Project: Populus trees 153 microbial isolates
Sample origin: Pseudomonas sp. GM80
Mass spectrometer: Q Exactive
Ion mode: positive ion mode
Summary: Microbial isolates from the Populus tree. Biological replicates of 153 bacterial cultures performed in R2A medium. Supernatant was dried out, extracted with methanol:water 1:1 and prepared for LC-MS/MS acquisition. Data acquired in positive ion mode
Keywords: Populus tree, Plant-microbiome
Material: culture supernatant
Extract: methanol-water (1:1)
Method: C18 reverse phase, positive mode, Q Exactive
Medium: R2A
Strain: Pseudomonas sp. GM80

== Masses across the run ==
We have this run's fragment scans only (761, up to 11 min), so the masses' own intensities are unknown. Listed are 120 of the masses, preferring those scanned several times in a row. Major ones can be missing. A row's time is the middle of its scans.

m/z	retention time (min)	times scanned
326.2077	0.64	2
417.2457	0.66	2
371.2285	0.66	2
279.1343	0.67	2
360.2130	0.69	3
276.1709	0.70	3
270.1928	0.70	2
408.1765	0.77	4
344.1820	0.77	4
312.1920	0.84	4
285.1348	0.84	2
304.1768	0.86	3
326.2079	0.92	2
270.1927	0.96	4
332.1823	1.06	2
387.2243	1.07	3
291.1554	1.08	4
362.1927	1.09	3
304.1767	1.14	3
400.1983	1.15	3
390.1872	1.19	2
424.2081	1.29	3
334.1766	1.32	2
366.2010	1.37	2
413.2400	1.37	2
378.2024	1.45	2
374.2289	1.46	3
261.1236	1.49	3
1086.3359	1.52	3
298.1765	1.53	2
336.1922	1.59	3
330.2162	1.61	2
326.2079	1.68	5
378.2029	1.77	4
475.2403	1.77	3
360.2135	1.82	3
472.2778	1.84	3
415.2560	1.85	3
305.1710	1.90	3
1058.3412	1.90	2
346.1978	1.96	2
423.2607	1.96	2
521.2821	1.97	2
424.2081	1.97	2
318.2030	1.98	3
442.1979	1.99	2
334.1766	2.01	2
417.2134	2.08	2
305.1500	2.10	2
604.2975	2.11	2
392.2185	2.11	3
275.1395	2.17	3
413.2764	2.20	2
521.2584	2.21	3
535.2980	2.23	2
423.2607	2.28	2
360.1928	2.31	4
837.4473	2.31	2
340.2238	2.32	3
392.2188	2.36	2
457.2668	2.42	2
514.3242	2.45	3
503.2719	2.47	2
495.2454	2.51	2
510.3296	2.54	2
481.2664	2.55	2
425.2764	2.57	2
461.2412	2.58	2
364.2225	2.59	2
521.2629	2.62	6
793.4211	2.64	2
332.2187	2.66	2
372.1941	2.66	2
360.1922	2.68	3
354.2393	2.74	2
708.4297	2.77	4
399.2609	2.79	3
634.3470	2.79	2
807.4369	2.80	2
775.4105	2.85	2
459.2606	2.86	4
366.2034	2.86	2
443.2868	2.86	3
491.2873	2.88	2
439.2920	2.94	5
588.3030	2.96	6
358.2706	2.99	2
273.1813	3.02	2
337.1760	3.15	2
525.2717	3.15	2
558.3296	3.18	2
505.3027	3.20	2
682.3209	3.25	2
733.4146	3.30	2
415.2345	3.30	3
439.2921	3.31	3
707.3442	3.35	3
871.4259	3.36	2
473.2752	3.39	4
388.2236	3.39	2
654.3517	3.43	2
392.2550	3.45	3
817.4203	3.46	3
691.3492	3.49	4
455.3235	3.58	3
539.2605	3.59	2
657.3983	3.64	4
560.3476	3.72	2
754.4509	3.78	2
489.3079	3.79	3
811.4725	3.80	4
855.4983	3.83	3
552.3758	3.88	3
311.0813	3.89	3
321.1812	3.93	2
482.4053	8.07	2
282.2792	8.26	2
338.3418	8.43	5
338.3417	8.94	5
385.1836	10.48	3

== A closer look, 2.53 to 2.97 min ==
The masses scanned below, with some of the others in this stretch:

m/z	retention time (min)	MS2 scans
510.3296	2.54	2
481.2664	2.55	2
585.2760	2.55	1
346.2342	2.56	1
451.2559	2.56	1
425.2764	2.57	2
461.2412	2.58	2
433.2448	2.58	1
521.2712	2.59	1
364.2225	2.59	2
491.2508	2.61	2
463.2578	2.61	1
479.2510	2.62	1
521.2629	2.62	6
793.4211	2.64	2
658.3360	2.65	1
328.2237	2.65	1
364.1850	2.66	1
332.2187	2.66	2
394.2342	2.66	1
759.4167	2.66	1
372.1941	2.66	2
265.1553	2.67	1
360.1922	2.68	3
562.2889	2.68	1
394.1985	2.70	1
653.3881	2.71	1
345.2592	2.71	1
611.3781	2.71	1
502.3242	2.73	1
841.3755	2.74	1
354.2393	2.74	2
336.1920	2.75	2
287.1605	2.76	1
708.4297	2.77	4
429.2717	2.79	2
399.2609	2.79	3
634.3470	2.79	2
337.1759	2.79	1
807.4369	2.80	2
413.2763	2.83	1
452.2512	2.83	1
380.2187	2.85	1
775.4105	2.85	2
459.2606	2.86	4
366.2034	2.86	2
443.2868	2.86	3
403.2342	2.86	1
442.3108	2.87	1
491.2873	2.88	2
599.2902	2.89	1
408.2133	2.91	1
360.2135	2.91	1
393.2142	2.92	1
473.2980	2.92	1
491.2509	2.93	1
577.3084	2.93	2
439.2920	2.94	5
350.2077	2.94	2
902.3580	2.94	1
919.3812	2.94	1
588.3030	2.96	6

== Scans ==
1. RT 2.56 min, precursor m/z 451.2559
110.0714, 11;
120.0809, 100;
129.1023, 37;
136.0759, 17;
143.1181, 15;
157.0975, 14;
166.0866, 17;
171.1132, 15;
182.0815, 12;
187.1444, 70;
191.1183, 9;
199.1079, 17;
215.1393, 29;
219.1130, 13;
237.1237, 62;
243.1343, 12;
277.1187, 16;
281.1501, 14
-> Tentative composition C22H35N4O6+. Confidence 0.78.
Peak formulas, by exact mass:
  281.1501: C14H21N2O4+ (loss of C8H14N2O2)
  277.1187: C14H17N2O4+ (loss of C8H18N2O2)
  243.1343: C11H19N2O4+
  237.1237: C12H17N2O3+
  219.1130: C12H15N2O2+
  215.1393: C10H19N2O3+
  199.1079: C9H15N2O3+
  191.1183: C11H15N2O+
  187.1444: C9H19N2O2+
  182.0815: C9H12NO3+
  171.1132: C8H15N2O2+
  166.0866: C9H12NO2+
  157.0975: C7H13N2O2+
  143.1181: C7H15N2O+
  110.0714: C5H8N3+

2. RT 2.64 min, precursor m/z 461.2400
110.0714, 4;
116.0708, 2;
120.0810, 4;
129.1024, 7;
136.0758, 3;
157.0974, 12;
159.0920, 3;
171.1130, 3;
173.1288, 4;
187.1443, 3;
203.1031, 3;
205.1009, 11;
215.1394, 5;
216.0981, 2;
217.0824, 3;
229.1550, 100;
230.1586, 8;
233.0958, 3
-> Composition C23H33N4O6+; not identified further. Another ion of the same compound would help confirm this. Confidence 0.95.
Peak formulas, by exact mass:
  229.1550: C11H21N2O3+
  215.1394: C10H19N2O3+
  205.1009: C16H13+
  157.0974: C7H13N2O2+

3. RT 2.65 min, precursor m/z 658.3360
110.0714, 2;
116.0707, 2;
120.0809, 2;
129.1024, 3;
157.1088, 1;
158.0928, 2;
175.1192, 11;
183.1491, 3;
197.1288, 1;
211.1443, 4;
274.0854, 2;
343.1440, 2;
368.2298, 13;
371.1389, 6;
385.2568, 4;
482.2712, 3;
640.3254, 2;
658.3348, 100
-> Formula only (level 4): C32H44FN7O7, [M+H]+.
Peak formulas, by exact mass:
  658.3348: C32H45FN7O7+ (precursor)
  640.3254: C32H43FN7O6+ (loss of H2O)
  343.1440: C22H19N2O2+
  211.1443: C11H19N2O2+
  197.1288: C10H17N2O2+
  183.1491: C10H19N2O+
  175.1192: C6H15N4O2+
  158.0928: C6H12N3O2+
  157.1088: C6H13N4O+
  116.0707: C5H10NO2+
  110.0714: C5H8N3+

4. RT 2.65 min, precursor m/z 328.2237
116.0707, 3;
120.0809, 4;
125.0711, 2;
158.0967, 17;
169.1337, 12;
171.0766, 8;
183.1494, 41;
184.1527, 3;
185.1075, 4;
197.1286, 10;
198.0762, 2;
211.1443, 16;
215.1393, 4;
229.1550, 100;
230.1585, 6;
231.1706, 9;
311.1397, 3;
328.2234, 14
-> C16H30N3O4+; most likely C16H29N3O4 as [M+H]+. No structure assigned. Confidence 1.00.
Chance of each structure for C16H29N3O4 [M+H]+:
  0.19 Diprotin B, CC(C)CC(NC(=O)C1CCCN1C(=O)C(N)C(C)C)C(=O)O
  0.09 CCC(C)C(NC(=O)C1CCCN1C(=O)C(N)C(C)C)C(=O)O
  0.72 none of these
Peak formulas, by exact mass:
  328.2234: C16H30N3O4+ (precursor)
  231.1706: C11H23N2O3+ (loss of C5H7NO)
  229.1550: C11H21N2O3+ (loss of C5H9NO)
  211.1443: C11H19N2O2+ (loss of C5H11NO2)
  197.1286: C10H17N2O2+ (loss of C6H13NO2)
  183.1494: C10H19N2O+ (loss of C6H11NO3)
  171.0766: C7H11N2O3+ (loss of C9H19NO)
  169.1337: C9H17N2O+ (loss of C7H13NO3)
  158.0967: C11H12N+

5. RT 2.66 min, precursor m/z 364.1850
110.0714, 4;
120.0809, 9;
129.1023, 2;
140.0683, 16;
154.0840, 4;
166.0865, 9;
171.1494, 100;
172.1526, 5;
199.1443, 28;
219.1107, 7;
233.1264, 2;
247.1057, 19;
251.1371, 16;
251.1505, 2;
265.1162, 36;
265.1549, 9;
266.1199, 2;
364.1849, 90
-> C16H27N3NaO5+; most likely C16H27N3O5 as [M+Na]+. No structure assigned. Confidence 0.86.
Peak formulas, by exact mass:
  364.1849: C16H27N3NaO5+ (precursor)
  265.1549: C14H21N2O3+ (loss of C2H6NNaO2)
  265.1162: C11H18N2NaO4+ (loss of C5H9NO)
  251.1371: C11H20N2NaO3+ (loss of C5H7NO2)
  247.1057: C11H16N2NaO3+ (loss of C5H11NO2)
  219.1107: C10H16N2NaO2+ (loss of C6H11NO3)
  199.1443: C10H19N2O2+ (loss of C6H8NNaO3)
  171.1494: C9H19N2O+ (loss of C7H8NNaO4)
  166.0865: C9H12NO2+ (loss of C7H15N2NaO3)
  154.0840: C6H13NNaO2+
  140.0683: C5H11NNaO2+

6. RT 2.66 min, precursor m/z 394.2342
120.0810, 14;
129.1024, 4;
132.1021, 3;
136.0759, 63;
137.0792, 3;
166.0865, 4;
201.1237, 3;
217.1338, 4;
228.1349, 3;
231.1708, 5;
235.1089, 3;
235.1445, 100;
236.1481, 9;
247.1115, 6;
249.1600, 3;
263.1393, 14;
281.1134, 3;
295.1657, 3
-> C20H32N3O5+; most likely C20H31N3O5 as [M+H]+. No structure assigned. Confidence 0.97.
Chance of each structure for C20H31N3O5 [M+H]+:
  0.11 Tyr-Val-Leu, CC(C)CC(NC(=O)C(NC(=O)C(N)Cc1ccc(O)cc1)C(C)C)C(=O)O
  0.07 Tyr-Val-Ile, CCC(C)C(NC(=O)C(NC(=O)C(N)Cc1ccc(O)cc1)C(C)C)C(=O)O
  0.82 none of these
Peak formulas, by exact mass:
  263.1393: C14H19N2O3+ (loss of C6H13NO2)
  247.1115: C18H15O+
  235.1445: C13H19N2O2+ (loss of C7H13NO3)
  231.1708: C11H23N2O3+ (loss of C9H9NO2)
  166.0865: C9H12NO2+

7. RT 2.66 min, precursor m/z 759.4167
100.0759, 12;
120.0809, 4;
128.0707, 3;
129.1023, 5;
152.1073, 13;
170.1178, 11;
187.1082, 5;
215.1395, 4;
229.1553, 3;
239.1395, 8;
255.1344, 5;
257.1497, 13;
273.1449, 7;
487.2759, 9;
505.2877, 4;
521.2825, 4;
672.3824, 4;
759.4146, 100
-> Low-mass fragments fit 170.1178 C9H16NO2+, 152.1073 C9H14NO+, 128.0707 C6H10NO2+, 100.0759 C5H10NO+. Formula: undetermined. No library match.

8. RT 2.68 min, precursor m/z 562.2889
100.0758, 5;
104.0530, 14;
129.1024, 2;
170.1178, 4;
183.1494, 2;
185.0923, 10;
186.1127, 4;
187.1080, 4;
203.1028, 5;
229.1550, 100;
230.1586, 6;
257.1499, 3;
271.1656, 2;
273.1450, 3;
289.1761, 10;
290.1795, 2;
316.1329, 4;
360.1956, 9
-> C24H44N5O8S+; most likely C24H43N5O8S as [M+H]+. No structure assigned. Confidence 0.88.
Peak formulas, by exact mass:
  360.1956: C16H30N3O4S+
  289.1761: C13H25N2O5+
  229.1550: C11H21N2O3+
  203.1028: C8H15N2O4+
  185.0923: C8H13N2O3+
  104.0530: C4H10NS+
  100.0758: C5H10NO+

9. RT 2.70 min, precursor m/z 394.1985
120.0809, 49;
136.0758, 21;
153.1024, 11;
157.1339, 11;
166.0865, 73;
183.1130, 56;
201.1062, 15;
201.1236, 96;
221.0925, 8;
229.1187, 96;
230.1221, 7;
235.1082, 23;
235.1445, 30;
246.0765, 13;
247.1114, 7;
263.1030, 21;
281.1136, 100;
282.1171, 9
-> Tentatively Leu-Asp-Phe, CC(C)CC(N)C(=O)NC(CC(=O)O)C(=O)NC(Cc1ccccc1)C(=O)O or a related isomer (C19H27N3O6, [M+H]+). Confidence 0.51.
Peak formulas, by exact mass:
  281.1136: C13H17N2O5+ (loss of C6H11NO)
  263.1030: C13H15N2O4+ (loss of C6H13NO2)
  247.1114: C18H15O+
  246.0765: C13H12NO4+ (loss of C6H16N2O2)
  235.1445: C13H19N2O2+ (loss of C6H9NO4)
  235.1082: C12H15N2O3+ (loss of C7H13NO3)
  229.1187: C10H17N2O4+ (loss of C9H11NO2)
  221.0925: C11H13N2O3+ (loss of C8H15NO3)
  201.1236: C9H17N2O3+ (loss of C10H11NO3)
  183.1130: C9H15N2O2+
  166.0865: C9H12NO2+
  157.1339: C8H17N2O+
  153.1024: C8H13N2O+

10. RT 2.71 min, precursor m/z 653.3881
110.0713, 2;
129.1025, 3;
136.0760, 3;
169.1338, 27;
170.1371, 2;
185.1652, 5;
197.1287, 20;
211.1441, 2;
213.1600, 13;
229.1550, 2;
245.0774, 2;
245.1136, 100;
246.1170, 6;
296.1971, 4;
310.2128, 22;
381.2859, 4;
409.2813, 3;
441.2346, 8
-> Tentatively CC(C)CC(NC(=O)C(N)C(C)C)C(=O)N1CCCC1C(=O)NC(C(=O)N1CCCC1C(=O)NC(CCC(=O)O)C(=O)O)C(C)C or a related isomer (C31H52N6O9, [M+H]+). Confidence 0.57.
Peak formulas, by exact mass:
  441.2346: C20H33N4O7+
  310.2128: C16H28N3O3+
  245.1136: C10H17N2O5+
  213.1600: C11H21N2O2+
  197.1287: C10H17N2O2+
  185.1652: C10H21N2O+
  169.1338: C9H17N2O+

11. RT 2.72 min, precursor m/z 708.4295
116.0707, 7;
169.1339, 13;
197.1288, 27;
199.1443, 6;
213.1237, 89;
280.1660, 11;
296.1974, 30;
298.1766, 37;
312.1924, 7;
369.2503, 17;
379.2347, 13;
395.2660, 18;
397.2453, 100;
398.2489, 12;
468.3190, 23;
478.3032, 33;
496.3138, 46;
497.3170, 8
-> Likely CC(C)C(NC(=O)C(NC(=O)C1CCCN1C(=O)C(N)C(C)O)C(C)C)C(=O)NC(C(=O)N1CCCC1C(=O)N1CCCC1C(=O)O)C(C)C or a close isomer (C34H57N7O9, [M+H]+). Confidence 0.80.
Peak formulas, by exact mass:
  496.3138: C24H42N5O6+
  397.2453: C19H33N4O5+
  395.2660: C20H35N4O4+
  379.2347: C19H31N4O4+
  369.2503: C18H33N4O4+
  296.1974: C15H26N3O3+
  280.1660: C14H22N3O3+
  213.1237: C10H17N2O3+
  199.1443: C10H19N2O2+
  197.1288: C10H17N2O2+
  169.1339: C9H17N2O+
  116.0707: C5H10NO2+

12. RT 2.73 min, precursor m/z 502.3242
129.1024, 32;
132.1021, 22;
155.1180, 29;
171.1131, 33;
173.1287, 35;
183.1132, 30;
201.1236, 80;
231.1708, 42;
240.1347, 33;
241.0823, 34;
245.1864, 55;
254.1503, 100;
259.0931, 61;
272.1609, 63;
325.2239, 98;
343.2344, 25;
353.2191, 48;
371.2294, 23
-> C23H44N5O7+; most likely C23H43N5O7 as [M+H]+. No structure assigned. Confidence 0.93.
Peak formulas, by exact mass:
  371.2294: C17H31N4O5+ (loss of C6H13NO2)
  353.2191: C17H29N4O4+ (loss of C6H15NO3)
  343.2344: C16H31N4O4+ (loss of C7H13NO3)
  325.2239: C16H29N4O3+ (loss of C7H15NO4)
  272.1609: C12H22N3O4+
  259.0931: C10H15N2O6+
  254.1503: C12H20N3O3+
  245.1864: C12H25N2O3+
  241.0823: C10H13N2O5+
  240.1347: C11H18N3O3+
  231.1708: C11H23N2O3+
  201.1236: C9H17N2O3+
  183.1132: C9H15N2O2+
  173.1287: C8H17N2O2+
  171.1131: C8H15N2O2+
  155.1180: C8H15N2O+
  132.1021: C6H14NO2+

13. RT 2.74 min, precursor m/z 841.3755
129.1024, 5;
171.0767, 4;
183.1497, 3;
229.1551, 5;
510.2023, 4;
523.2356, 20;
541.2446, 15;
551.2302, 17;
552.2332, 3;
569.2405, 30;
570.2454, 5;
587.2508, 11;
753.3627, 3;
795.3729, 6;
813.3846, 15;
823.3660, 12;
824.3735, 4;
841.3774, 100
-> Precursor loses H2O to 823.3660, CH2O2 to 795.3729. Low-mass fragments fit 171.0767 C7H11N2O3+. Formula: undetermined. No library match.

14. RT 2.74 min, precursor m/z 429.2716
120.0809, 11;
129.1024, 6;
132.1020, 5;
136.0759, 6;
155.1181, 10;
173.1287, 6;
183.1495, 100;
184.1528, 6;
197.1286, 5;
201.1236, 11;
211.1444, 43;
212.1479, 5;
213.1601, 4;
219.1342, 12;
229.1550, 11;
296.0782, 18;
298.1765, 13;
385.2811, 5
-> Tentative composition C20H37N4O6+. Confidence 0.81.
Peak formulas, by exact mass:
  385.2811: C19H37N4O4+ (loss of CO2)
  298.1765: C14H24N3O4+ (loss of C6H13NO2)
  229.1550: C11H21N2O3+
  219.1342: C9H19N2O4+
  213.1601: C11H21N2O2+
  211.1444: C11H19N2O2+
  201.1236: C9H17N2O3+
  197.1286: C10H17N2O2+
  183.1495: C10H19N2O+
  173.1287: C8H17N2O2+
  155.1181: C8H15N2O+
  132.1020: C6H14NO2+

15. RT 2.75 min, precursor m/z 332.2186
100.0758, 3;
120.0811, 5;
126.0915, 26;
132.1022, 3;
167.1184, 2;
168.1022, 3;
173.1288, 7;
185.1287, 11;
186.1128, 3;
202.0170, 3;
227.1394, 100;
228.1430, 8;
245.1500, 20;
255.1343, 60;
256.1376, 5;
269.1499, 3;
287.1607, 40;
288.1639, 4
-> Tentative composition C15H30N3O5+. Confidence 0.79.
Peak formulas, by exact mass:
  287.1607: C13H23N2O5+ (loss of C2H7N)
  255.1343: C12H19N2O4+
  245.1500: C11H21N2O4+ (loss of C4H9NO)
  227.1394: C11H19N2O3+ (loss of C4H11NO2)
  185.1287: C9H17N2O2+ (loss of C6H13NO3)
  173.1288: C8H17N2O2+ (loss of C7H13NO3)
  126.0915: C7H12NO+

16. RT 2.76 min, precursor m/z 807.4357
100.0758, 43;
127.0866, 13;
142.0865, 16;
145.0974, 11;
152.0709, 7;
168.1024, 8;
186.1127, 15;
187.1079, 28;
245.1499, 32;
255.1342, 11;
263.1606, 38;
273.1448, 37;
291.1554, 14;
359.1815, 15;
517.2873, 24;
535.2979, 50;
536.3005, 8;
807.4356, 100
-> Low-mass fragments fit 168.1024 C9H14NO2+, 152.0709 C8H10NO2+, 145.0974 C6H13N2O2+, 142.0865 C7H12NO2+, 127.0866 C6H11N2O+, 100.0758 C5H10NO+. Formula: undetermined. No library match.

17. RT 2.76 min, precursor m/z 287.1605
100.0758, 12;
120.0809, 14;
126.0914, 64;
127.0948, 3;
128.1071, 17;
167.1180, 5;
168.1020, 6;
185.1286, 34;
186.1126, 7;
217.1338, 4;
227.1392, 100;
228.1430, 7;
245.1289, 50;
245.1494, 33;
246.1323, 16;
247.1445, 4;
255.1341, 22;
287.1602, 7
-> C13H23N2O5+; most likely C13H22N2O5 as [M+H]+. No structure assigned. Confidence 0.78.
Peak formulas, by exact mass:
  287.1602: C13H23N2O5+ (precursor)
  255.1341: C12H19N2O4+ (loss of CH4O)
  245.1494: C11H21N2O4+ (loss of C2H2O)
  227.1392: C11H19N2O3+ (loss of C2H4O2)
  186.1126: C9H16NO3+ (loss of C4H7NO2)
  185.1286: C9H17N2O2+ (loss of C4H6O3)
  168.1020: C9H14NO2+ (loss of C4H9NO3)
  167.1180: C9H15N2O+ (loss of C4H8O4)
  128.1071: C7H14NO+ (loss of C6H9NO4)
  126.0914: C7H12NO+ (loss of C6H11NO4)
  100.0758: C5H10NO+ (loss of C8H13NO4)

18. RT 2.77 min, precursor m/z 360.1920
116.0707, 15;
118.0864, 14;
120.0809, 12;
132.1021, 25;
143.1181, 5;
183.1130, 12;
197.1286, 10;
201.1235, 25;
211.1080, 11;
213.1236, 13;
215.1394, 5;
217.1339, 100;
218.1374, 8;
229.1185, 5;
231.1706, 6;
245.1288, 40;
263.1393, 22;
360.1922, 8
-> Tentatively Pro-Phe-Pro, O=C(NC(Cc1ccccc1)C(=O)N1CCCC1C(=O)O)C1CCCN1 or a related isomer (C19H25N3O4, [M+H]+). Confidence 0.51. Class: Polypeptides.
Chance of each structure for C19H25N3O4 [M+H]+:
  0.28 Pro-Phe-Pro, O=C(NC(Cc1ccccc1)C(=O)N1CCCC1C(=O)O)C1CCCN1
  0.22 Phe-Pro-Pro, NC(Cc1ccccc1)C(=O)N1CCCC1C(=O)N1CCCC1C(=O)O
  0.50 none of these
Peak formulas, by exact mass:
  360.1922: C19H26N3O4+ (precursor)
  263.1393: C14H19N2O3+ (loss of C5H7NO)
  245.1288: C14H17N2O2+ (loss of C5H9NO2)
  229.1185: C10H17N2O4+ (loss of C9H9N)
  217.1339: C13H17N2O+ (loss of C6H9NO3)
  215.1394: C10H19N2O3+ (loss of C9H7NO)
  213.1236: C10H17N2O3+ (loss of C9H9NO)
  211.1080: C10H15N2O3+ (loss of C9H11NO)
  201.1235: C9H17N2O3+ (loss of C10H9NO)
  197.1286: C10H17N2O2+ (loss of C9H9NO2)
  183.1130: C9H15N2O2+ (loss of C10H11NO2)
  143.1181: C7H15N2O+
  132.1021: C6H14NO2+
  118.0864: C5H12NO2+
  116.0707: C5H10NO2+

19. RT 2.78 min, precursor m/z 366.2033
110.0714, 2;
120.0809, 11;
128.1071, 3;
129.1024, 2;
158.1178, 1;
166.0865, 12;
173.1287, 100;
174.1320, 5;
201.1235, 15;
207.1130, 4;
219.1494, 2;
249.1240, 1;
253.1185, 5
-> Tentatively Thr-Val-Phe, CC(C)C(NC(=O)C(N)C(C)O)C(=O)NC(Cc1ccccc1)C(=O)O or a related isomer (C18H27N3O5, [M+H]+). Confidence 0.53. Class: Polypeptides.
Chance of each structure for C18H27N3O5 [M+H]+:
  0.48 Thr-Val-Phe, CC(C)C(NC(=O)C(N)C(C)O)C(=O)NC(Cc1ccccc1)C(=O)O
  0.52 none of these
Peak formulas, by exact mass:
  253.1185: C12H17N2O4+ (loss of C6H11NO)
  201.1235: C9H17N2O3+ (loss of C9H11NO2)
  173.1287: C8H17N2O2+ (loss of C10H11NO3)
  166.0865: C9H12NO2+

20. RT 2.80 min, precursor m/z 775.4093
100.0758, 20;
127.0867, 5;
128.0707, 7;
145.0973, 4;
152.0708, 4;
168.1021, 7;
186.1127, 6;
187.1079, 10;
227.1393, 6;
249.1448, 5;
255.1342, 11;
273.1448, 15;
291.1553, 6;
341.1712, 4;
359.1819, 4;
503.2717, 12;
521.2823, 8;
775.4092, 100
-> Low-mass fragments fit 152.0708 C8H10NO2+, 145.0973 C6H13N2O2+, 128.0707 C6H10NO2+, 127.0867 C6H11N2O+, 100.0758 C5H10NO+. Formula: undetermined. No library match.

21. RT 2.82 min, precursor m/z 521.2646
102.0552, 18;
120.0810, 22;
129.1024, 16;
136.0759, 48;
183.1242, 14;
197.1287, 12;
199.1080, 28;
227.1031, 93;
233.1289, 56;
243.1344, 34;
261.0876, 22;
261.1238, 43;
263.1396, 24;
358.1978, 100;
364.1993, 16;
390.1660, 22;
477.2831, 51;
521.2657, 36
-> Low-mass fragments fit 102.0552 C4H8NO2+. Formula: undetermined. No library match.

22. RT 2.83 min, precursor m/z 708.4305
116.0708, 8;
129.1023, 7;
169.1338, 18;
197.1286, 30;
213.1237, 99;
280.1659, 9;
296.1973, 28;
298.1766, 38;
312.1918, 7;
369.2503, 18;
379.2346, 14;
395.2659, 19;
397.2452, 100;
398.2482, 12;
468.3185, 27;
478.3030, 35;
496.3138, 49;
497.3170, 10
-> Likely CC(C)C(NC(=O)C(NC(=O)C1CCCN1C(=O)C(N)C(C)O)C(C)C)C(=O)NC(C(=O)N1CCCC1C(=O)N1CCCC1C(=O)O)C(C)C or a close isomer (C34H57N7O9, [M+H]+). Confidence 0.80. Class: Polypeptides.
Peak formulas, by exact mass:
  496.3138: C24H42N5O6+
  379.2346: C19H31N4O4+
  369.2503: C18H33N4O4+
  312.1918: C15H26N3O4+
  296.1973: C15H26N3O3+
  280.1659: C14H22N3O3+
  213.1237: C10H17N2O3+
  197.1286: C10H17N2O2+
  169.1338: C9H17N2O+
  116.0708: C5H10NO2+

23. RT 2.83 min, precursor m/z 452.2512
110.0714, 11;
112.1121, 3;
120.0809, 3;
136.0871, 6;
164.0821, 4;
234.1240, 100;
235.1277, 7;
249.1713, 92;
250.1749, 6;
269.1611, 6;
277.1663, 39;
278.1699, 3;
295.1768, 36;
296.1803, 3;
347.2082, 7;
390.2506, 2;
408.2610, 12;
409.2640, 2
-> Tentative composition C21H34N5O6+. Confidence 0.60.
Peak formulas, by exact mass:
  408.2610: C20H34N5O4+ (loss of CO2)
  347.2082: C18H27N4O3+ (loss of C3H7NO3)
  295.1768: C14H23N4O3+ (loss of C7H11NO3)
  277.1663: C14H21N4O2+ (loss of C7H13NO4)
  269.1611: C12H21N4O3+ (loss of C9H13NO3)
  249.1713: C13H21N4O+
  234.1240: C12H16N3O2+
  110.0714: C5H8N3+

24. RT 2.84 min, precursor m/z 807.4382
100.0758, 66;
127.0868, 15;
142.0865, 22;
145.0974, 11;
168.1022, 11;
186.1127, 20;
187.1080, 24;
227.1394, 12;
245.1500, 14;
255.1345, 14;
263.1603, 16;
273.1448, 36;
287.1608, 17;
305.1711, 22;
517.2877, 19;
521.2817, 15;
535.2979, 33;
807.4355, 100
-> Low-mass fragments fit 145.0974 C6H13N2O2+, 142.0865 C7H12NO2+, 127.0868 C6H11N2O+, 100.0758 C5H10NO+. Formula: undetermined. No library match.

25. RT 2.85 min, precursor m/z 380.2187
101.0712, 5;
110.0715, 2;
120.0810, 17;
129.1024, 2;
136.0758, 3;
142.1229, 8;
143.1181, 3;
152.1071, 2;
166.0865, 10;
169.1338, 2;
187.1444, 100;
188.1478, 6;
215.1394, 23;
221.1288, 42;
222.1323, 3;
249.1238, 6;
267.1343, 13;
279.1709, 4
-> Tentatively Thr-Leu-Phe, CC(C)CC(NC(=O)C(N)C(C)O)C(=O)NC(Cc1ccccc1)C(=O)O or a related isomer (C19H29N3O5, [M+H]+). Confidence 0.52.
Chance of each structure for C19H29N3O5 [M+H]+:
  0.17 Thr-Leu-Phe, CC(C)CC(NC(=O)C(N)C(C)O)C(=O)NC(Cc1ccccc1)C(=O)O
  0.08 Thr-Ile-Phe, CCC(C)C(NC(=O)C(N)C(C)O)C(=O)NC(Cc1ccccc1)C(=O)O
  0.75 none of these
Peak formulas, by exact mass:
  267.1343: C13H19N2O4+ (loss of C6H11NO)
  249.1238: C13H17N2O3+ (loss of C6H13NO2)
  221.1288: C12H17N2O2+ (loss of C7H13NO3)
  215.1394: C10H19N2O3+ (loss of C9H11NO2)
  187.1444: C9H19N2O2+ (loss of C10H11NO3)
  166.0865: C9H12NO2+
  142.1229: C8H16NO+
  101.0712: C4H9N2O+

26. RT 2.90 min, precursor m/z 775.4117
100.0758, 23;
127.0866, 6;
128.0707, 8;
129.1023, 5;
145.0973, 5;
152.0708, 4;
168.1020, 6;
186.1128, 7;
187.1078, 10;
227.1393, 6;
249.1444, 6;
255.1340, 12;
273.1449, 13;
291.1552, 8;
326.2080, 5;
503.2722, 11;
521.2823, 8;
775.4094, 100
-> Low-mass fragments fit 152.0708 C8H10NO2+, 145.0973 C6H13N2O2+, 128.0707 C6H10NO2+, 127.0866 C6H11N2O+, 100.0758 C5H10NO+. Formula: undetermined. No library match.

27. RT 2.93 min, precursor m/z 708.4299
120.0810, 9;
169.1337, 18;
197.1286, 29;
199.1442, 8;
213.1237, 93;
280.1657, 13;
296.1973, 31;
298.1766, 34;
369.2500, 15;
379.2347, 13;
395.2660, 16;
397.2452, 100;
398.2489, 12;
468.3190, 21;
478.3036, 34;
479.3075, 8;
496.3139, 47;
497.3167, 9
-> Likely CC(C)C(NC(=O)C(NC(=O)C1CCCN1C(=O)C(N)C(C)O)C(C)C)C(=O)NC(C(=O)N1CCCC1C(=O)N1CCCC1C(=O)O)C(C)C or a close isomer (C34H57N7O9, [M+H]+). Confidence 0.80.
Peak formulas, by exact mass:
  496.3139: C24H42N5O6+
  478.3036: C24H40N5O5+
  397.2452: C19H33N4O5+
  395.2660: C20H35N4O4+
  379.2347: C19H31N4O4+
  296.1973: C15H26N3O3+
  280.1657: C14H22N3O3+
  213.1237: C10H17N2O3+
  199.1442: C10H19N2O2+
  197.1286: C10H17N2O2+
  169.1337: C9H17N2O+

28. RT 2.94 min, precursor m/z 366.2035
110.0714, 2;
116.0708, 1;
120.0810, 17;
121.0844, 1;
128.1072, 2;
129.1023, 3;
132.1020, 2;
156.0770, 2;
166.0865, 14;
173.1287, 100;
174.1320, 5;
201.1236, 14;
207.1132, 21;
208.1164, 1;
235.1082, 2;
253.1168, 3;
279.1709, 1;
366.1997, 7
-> Tentatively Ser-Leu-Phe, CC(C)CC(NC(=O)C(N)CO)C(=O)NC(Cc1ccccc1)C(=O)O or a related isomer (C18H27N3O5, [M+H]+). Confidence 0.52.
Chance of each structure for C18H27N3O5 [M+H]+:
  0.26 Ser-Leu-Phe, CC(C)CC(NC(=O)C(N)CO)C(=O)NC(Cc1ccccc1)C(=O)O
  0.07 Ser-Ile-Phe, CCC(C)C(NC(=O)C(N)CO)C(=O)NC(Cc1ccccc1)C(=O)O
  0.67 none of these
Peak formulas, by exact mass:
  366.1997: C18H28N3O5+ (precursor)
  207.1132: C11H15N2O2+ (loss of C7H13NO3)
  201.1236: C9H17N2O3+ (loss of C9H11NO2)
  173.1287: C8H17N2O2+ (loss of C10H11NO3)
  166.0865: C9H12NO2+

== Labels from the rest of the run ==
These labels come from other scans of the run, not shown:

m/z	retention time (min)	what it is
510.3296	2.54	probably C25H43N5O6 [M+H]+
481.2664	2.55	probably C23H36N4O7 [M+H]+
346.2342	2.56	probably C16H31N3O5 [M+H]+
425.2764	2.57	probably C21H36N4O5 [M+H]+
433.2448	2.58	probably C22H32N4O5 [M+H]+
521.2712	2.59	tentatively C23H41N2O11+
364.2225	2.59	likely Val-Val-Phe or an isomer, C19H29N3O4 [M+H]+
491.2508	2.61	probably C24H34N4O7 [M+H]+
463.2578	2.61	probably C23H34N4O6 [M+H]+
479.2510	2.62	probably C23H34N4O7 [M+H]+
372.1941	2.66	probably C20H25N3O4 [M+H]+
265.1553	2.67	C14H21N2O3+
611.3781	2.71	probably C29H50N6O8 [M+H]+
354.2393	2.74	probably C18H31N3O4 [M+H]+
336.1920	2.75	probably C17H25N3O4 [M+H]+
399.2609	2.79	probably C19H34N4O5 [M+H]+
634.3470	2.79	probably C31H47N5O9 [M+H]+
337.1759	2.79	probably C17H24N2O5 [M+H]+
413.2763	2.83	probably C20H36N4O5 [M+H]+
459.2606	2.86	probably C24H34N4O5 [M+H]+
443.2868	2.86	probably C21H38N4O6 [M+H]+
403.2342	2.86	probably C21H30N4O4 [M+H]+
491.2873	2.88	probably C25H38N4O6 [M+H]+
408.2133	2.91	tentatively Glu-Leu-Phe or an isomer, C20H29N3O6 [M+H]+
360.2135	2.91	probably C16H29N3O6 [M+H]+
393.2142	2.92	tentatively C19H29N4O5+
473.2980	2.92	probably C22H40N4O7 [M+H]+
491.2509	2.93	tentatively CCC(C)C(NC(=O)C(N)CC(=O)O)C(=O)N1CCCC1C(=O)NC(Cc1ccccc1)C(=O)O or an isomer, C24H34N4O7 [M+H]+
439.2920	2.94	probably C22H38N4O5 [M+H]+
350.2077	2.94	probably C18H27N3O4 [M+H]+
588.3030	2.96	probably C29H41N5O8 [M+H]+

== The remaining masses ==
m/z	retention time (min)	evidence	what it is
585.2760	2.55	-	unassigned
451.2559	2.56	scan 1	tentatively C22H35N4O6+
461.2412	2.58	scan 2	probably C23H33N4O6+
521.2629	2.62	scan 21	unassigned
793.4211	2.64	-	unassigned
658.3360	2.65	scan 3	probably C32H44FN7O7 [M+H]+
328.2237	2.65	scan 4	probably C16H29N3O4 [M+H]+
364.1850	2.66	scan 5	probably C16H27N3O5 [M+Na]+
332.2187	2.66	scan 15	tentatively C15H30N3O5+
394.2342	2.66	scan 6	probably C20H31N3O5 [M+H]+
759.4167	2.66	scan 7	unassigned
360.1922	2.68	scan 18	tentatively Pro-Phe-Pro or an isomer, C19H25N3O4 [M+H]+
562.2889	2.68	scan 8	probably C24H43N5O8S [M+H]+
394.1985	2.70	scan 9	tentatively Leu-Asp-Phe or an isomer, C19H27N3O6 [M+H]+
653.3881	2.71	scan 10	tentatively CC(C)CC(NC(=O)C(N)C(C)C)C(=O)N1CCCC1C(=O)NC(C(=O)N1CCCC1C(=O)NC(CCC(=O)O)C(=O)O)C(C)C or an isomer, C31H52N6O9 [M+H]+
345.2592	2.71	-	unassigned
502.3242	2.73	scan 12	probably C23H43N5O7 [M+H]+
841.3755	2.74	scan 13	unassigned
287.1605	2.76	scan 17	probably C13H22N2O5 [M+H]+
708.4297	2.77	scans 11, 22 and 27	likely CC(C)C(NC(=O)C(NC(=O)C1CCCN1C(=O)C(N)C(C)O)C(C)C)C(=O)NC(C(=O)N1CCCC1C(=O)N1CCCC1C(=O)O)C(C)C or an isomer, C34H57N7O9 [M+H]+
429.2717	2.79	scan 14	tentatively C20H37N4O6+
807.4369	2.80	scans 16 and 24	unassigned
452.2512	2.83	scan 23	tentatively C21H34N5O6+
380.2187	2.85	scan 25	tentatively Thr-Leu-Phe or an isomer, C19H29N3O5 [M+H]+
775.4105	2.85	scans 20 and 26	unassigned
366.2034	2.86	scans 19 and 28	tentatively Thr-Val-Phe or an isomer, C18H27N3O5 [M+H]+
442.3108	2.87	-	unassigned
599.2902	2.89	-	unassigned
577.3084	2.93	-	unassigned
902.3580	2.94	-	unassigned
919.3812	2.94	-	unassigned